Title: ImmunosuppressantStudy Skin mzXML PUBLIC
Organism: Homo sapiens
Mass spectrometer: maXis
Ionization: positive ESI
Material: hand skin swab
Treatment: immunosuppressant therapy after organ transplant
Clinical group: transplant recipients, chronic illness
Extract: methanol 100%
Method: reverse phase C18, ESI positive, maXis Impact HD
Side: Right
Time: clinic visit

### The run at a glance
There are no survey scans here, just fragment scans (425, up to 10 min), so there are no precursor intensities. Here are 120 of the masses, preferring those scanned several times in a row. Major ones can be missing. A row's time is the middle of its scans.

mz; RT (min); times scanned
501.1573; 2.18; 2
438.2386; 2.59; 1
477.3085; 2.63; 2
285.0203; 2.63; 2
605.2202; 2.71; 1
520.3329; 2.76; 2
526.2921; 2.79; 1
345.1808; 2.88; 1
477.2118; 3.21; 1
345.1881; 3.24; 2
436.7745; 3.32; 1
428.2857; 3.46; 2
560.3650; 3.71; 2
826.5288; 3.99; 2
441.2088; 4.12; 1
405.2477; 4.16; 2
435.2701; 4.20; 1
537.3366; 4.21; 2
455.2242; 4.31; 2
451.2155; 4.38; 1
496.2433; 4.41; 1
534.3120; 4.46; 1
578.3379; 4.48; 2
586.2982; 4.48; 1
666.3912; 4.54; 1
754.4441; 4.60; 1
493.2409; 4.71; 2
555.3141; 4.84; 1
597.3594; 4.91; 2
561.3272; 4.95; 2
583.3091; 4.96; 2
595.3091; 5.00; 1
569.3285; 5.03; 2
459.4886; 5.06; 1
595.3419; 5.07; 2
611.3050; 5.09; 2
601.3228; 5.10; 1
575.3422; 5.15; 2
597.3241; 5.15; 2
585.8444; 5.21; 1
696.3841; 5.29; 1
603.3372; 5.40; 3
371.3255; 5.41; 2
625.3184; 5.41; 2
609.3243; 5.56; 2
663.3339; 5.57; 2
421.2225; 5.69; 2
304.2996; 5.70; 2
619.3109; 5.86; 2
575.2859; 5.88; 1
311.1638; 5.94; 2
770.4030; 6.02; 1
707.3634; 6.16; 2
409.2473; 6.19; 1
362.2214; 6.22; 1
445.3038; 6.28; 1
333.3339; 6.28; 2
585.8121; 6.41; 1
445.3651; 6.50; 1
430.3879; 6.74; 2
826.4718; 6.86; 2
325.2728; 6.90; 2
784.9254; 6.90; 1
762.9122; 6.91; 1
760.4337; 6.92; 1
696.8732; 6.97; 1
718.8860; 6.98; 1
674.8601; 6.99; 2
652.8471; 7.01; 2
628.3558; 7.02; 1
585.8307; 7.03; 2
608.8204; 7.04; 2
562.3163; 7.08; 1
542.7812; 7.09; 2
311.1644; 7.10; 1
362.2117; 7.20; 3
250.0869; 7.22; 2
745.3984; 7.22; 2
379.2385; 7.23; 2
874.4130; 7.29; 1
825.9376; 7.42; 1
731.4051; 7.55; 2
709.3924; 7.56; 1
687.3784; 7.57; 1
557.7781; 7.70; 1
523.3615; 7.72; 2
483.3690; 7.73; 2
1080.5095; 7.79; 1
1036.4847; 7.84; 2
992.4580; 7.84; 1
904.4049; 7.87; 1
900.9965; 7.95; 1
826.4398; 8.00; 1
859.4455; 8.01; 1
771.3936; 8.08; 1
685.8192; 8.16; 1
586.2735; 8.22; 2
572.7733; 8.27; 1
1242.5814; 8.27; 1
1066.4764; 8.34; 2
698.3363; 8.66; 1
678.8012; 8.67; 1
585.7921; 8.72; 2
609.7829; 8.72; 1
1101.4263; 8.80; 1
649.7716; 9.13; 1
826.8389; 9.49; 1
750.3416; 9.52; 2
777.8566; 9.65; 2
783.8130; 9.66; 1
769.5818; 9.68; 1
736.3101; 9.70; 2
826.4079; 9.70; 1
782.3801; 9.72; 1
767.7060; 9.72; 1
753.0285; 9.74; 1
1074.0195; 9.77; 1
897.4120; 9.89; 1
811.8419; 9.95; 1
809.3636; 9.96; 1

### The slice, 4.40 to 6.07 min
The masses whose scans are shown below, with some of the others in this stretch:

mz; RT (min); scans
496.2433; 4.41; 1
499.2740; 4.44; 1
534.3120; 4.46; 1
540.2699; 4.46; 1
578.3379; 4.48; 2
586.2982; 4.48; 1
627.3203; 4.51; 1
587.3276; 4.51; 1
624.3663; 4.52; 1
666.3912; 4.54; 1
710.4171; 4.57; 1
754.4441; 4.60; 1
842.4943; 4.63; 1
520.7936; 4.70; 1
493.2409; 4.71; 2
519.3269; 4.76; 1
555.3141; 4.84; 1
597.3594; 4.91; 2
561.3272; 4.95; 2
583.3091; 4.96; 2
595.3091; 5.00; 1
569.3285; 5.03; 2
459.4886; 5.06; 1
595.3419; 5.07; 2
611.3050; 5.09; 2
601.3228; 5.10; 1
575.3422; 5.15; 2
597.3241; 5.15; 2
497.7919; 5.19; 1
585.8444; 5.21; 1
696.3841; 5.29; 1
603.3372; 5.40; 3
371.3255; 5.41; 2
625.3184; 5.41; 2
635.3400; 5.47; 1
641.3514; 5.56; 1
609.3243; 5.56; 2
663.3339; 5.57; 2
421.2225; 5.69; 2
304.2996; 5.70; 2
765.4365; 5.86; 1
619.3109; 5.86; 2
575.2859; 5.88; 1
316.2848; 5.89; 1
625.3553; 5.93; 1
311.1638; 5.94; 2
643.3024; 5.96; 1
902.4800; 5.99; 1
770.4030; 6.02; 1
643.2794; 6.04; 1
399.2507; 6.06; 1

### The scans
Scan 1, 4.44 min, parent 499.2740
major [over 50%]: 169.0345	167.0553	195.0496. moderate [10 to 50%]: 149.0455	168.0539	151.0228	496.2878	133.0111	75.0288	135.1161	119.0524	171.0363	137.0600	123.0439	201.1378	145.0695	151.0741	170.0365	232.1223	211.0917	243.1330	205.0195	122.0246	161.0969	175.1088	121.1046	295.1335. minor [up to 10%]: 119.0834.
Fragments with one fitting formula: 135.1161 C10H15+.

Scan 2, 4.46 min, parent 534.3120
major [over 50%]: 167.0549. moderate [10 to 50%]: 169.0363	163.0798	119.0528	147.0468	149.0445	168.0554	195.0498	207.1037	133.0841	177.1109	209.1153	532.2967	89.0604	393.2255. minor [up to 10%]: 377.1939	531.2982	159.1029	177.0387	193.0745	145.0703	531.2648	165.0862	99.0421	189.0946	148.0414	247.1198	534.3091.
Fragments with one fitting formula: 89.0604 C4H9O2+.

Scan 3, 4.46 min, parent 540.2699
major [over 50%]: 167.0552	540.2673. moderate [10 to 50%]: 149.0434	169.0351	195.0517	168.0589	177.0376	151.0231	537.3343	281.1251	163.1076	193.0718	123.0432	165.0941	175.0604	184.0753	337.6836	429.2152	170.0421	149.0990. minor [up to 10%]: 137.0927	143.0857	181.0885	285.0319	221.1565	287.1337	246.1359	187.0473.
Fragments with one fitting formula: 163.1076 C6H15N2O3+, 143.0857 C11H11+.

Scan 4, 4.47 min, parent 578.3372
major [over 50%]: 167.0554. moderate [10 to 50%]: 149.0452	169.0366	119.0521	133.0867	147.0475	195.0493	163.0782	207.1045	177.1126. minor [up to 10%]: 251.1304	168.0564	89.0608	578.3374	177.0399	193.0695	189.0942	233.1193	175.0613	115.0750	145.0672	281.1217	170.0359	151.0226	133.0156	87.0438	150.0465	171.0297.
Candidate ion formulas, none certain: C28H52NO9S+, score 0.12.

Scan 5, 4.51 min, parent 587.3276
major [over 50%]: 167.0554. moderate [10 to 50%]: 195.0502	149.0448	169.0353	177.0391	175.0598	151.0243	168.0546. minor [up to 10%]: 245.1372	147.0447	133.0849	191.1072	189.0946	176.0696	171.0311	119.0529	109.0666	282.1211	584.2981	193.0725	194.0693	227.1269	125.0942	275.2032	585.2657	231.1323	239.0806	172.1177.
Reads as siloxane background ion. This scan alone may not settle the call. Confidence 0.93.

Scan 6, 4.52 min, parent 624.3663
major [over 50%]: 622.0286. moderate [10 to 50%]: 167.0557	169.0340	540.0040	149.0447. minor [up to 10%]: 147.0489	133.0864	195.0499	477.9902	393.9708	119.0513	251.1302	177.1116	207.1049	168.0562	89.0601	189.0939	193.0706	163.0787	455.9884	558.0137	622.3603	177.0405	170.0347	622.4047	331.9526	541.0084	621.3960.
Fragments with one fitting formula: 89.0601 C4H9O2+.

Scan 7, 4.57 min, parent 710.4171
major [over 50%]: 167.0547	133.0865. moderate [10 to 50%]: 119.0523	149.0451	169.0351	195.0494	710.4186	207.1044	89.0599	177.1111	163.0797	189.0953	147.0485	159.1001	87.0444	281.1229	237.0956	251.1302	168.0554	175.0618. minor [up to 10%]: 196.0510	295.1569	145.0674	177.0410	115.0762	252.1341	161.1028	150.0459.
Fragments with one fitting formula: 115.0762 C6H11O2+, 89.0599 C4H9O2+, 87.0444 C4H7O2+.

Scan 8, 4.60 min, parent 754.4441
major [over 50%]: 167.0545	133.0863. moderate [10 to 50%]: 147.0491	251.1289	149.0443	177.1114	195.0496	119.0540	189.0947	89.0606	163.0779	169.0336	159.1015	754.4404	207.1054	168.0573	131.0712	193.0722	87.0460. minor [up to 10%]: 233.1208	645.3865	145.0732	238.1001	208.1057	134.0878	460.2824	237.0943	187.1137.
Fragments with one fitting formula: 131.0712 C6H11O3+, 89.0606 C4H9O2+.

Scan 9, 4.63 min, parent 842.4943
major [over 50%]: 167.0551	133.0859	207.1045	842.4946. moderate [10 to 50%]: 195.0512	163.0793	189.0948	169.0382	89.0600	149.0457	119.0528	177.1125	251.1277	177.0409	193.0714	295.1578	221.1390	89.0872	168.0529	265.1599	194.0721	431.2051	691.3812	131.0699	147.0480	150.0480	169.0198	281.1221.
Fragments with one fitting formula: 89.0600 C4H9O2+.

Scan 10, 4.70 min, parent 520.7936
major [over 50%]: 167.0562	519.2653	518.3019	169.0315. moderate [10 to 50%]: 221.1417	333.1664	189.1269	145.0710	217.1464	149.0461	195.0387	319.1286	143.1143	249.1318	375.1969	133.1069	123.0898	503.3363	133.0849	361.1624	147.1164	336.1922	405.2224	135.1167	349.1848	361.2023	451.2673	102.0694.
Fragments with one fitting formula: 147.1164 C11H15+, 135.1167 C10H15+.

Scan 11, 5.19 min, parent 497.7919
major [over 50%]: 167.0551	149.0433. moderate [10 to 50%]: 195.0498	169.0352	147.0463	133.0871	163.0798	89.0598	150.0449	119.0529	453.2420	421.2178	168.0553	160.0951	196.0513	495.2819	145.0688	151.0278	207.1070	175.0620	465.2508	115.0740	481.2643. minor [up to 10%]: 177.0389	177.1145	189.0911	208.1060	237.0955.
Fragments with one fitting formula: 168.0553 C10H6N3+, 89.0598 C4H9O2+.

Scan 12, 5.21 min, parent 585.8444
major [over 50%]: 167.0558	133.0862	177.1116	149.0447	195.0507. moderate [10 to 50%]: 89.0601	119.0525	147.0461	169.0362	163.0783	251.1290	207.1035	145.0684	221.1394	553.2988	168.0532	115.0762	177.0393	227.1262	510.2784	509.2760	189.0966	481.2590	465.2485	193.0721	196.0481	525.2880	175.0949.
Fragments with one fitting formula: 115.0762 C6H11O2+, 89.0601 C4H9O2+.

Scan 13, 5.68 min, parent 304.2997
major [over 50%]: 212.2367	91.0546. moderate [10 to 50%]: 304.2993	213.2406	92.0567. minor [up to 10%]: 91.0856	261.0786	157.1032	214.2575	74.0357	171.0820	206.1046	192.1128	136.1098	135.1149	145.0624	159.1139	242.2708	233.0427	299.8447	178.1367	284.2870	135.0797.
Likely Benzododecinium, CCCCCCCCCCCC[N+](C)(C)Cc1ccccc1 or a close isomer (C21H38N, [M]+). Confidence 0.90. Class: Benzene and substituted derivatives. This scan alone may not settle the call.
Peak assignments:
- 304.2993 C21H38N+ precursor
- 212.2367 C14H30N+ (loss of C7H8)
- 91.0546 C7H7+

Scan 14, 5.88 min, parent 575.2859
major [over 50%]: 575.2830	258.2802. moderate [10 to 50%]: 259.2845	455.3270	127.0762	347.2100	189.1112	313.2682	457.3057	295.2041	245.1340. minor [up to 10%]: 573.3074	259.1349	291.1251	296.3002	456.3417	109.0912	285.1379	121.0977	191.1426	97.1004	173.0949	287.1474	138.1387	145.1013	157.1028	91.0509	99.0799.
Fragments with one fitting formula: 145.1013 C11H13+, 127.0762 C7H11O2+, 97.1004 C7H13+.

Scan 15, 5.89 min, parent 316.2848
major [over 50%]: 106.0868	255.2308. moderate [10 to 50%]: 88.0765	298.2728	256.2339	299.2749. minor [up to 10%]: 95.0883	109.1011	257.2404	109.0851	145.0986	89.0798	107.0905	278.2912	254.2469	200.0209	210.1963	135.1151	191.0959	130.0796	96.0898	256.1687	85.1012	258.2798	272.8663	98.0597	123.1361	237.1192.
Likely formula C18H37NO3 ([M+H]+, ion C18H38NO3+). This scan alone may not settle the call. Confidence 0.81.
Ranked candidates for C18H37NO3 [M+H]+:
- N,N-bis(2-hydroxyethyl)tetradecanamide, CCCCCCCCCCCCCC(=O)N(CCO)CCO (0.16)
- other (0.84)
Peak assignments:
- 298.2728 C18H36NO2+ (loss of H2O)
- 255.2308 C16H31O2+ (loss of C2H7NO)
- 254.2469 C16H32NO+ (loss of C2H6O2)
- 109.1011 C8H13+
- 106.0868 C4H12NO2+
- 88.0765 C4H10NO+

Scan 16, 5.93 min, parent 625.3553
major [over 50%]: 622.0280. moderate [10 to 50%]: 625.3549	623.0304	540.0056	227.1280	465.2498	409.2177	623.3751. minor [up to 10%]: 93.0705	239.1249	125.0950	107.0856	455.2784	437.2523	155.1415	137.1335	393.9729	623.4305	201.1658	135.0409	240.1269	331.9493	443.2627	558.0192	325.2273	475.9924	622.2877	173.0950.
Ion formula probably C40H49O6+. This spectrum alone may not be enough to confirm it. Some main peaks are unassigned, so the spectrum may be mixed.

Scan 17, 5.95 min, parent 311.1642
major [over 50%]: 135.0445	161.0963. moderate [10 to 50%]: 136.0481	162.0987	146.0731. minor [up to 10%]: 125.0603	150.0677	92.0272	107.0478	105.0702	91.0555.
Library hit: Avobenzone; C20H22O3; [M+H]+; COc1ccc(C(=O)CC(=O)c2ccc(C(C)(C)C)cc2)cc1.
Peak assignments:
- 161.0963 C11H13O+ (*C(=O)c1ccc(C(C)(C)C)cc1)
- 146.0731 C10H10O+•
- 135.0445 C8H7O2+ methylenedioxybenzyl or methoxybenzoyl
- 125.0603 C7H9O2+
- 105.0702 C8H9+

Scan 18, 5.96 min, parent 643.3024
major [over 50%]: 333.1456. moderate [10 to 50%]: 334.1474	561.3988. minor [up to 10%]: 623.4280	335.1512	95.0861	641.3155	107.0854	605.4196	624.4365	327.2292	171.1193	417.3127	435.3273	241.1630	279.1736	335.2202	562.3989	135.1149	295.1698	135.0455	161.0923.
Appears at about the same time as scan 17, and together they fit one molecule, C20H22O3, as [M+H]+ there and [2M+Na]+ here. So this ion is probably C40H44NaO6+.
Peak assignments:
- 333.1456 C20H22NaO3+

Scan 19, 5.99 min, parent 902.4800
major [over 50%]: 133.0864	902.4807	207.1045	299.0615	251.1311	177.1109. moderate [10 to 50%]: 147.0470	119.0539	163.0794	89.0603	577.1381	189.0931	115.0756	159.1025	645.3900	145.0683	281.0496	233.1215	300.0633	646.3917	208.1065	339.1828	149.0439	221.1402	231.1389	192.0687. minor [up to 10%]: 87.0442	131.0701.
Fragments with one fitting formula: 159.1025 C8H15O3+, 89.0603 C4H9O2+, 87.0442 C4H7O2+.

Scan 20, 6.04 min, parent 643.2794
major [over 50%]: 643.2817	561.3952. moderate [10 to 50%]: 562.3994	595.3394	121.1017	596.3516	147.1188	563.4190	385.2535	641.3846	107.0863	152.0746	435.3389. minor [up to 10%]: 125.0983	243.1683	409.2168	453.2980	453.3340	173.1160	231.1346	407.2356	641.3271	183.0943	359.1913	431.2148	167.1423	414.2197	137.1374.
Fragments with one fitting formula: 121.1017 C9H13+, 107.0863 C8H11+.

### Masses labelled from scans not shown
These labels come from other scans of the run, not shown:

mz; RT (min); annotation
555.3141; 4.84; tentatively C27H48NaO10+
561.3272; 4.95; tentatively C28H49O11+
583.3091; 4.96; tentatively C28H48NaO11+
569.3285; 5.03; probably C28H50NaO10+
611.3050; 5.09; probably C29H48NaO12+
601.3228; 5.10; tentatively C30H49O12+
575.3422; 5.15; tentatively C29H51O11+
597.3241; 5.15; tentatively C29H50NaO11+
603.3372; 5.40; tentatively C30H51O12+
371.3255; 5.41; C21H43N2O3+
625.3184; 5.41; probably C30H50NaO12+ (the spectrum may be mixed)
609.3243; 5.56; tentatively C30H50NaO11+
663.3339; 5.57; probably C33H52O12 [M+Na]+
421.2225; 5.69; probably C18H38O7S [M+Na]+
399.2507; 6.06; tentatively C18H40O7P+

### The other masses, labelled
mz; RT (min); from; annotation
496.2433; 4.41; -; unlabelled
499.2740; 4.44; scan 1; unlabelled
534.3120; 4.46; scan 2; unlabelled
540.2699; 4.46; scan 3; unlabelled
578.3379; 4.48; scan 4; unlabelled
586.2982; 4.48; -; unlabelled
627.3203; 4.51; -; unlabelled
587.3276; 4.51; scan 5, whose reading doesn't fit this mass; unlabelled
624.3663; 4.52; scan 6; unlabelled
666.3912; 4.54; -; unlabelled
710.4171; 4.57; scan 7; unlabelled
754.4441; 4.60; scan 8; unlabelled
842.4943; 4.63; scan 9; unlabelled
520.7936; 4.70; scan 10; unlabelled
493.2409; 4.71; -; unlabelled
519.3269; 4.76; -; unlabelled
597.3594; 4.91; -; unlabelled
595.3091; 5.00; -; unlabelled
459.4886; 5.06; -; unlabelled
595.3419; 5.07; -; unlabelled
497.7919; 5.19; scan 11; unlabelled
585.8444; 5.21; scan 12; unlabelled
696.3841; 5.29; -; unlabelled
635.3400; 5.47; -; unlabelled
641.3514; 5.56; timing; probably [M+H]+ of the molecule that gives 663.3339 (C33H52O12)
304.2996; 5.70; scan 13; likely Benzododecinium or an isomer, C21H38N [M]+, usually a lab contaminant
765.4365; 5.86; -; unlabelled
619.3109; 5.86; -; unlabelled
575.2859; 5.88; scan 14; unlabelled
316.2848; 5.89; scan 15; probably C18H37NO3 [M+H]+
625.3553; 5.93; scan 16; tentatively C40H49O6+ (the spectrum may be mixed)
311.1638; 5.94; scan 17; putatively Avobenzone, C20H22O3 [M+H]+
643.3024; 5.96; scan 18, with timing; probably [2M+Na]+ of the molecule that gives 311.1638 (putatively Avobenzone)
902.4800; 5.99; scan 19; unlabelled
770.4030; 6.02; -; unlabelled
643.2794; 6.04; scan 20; unlabelled

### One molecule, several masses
- At 5.57 min, 2 masses probably come from one molecule, C33H52O12: 663.3339 [M+Na]+ and 641.3514 [M+H]+.
- At 5.94 min, 2 masses probably come from one molecule, putatively Avobenzone (C20H22O3): 311.1638 [M+H]+ and 643.3024 [2M+Na]+.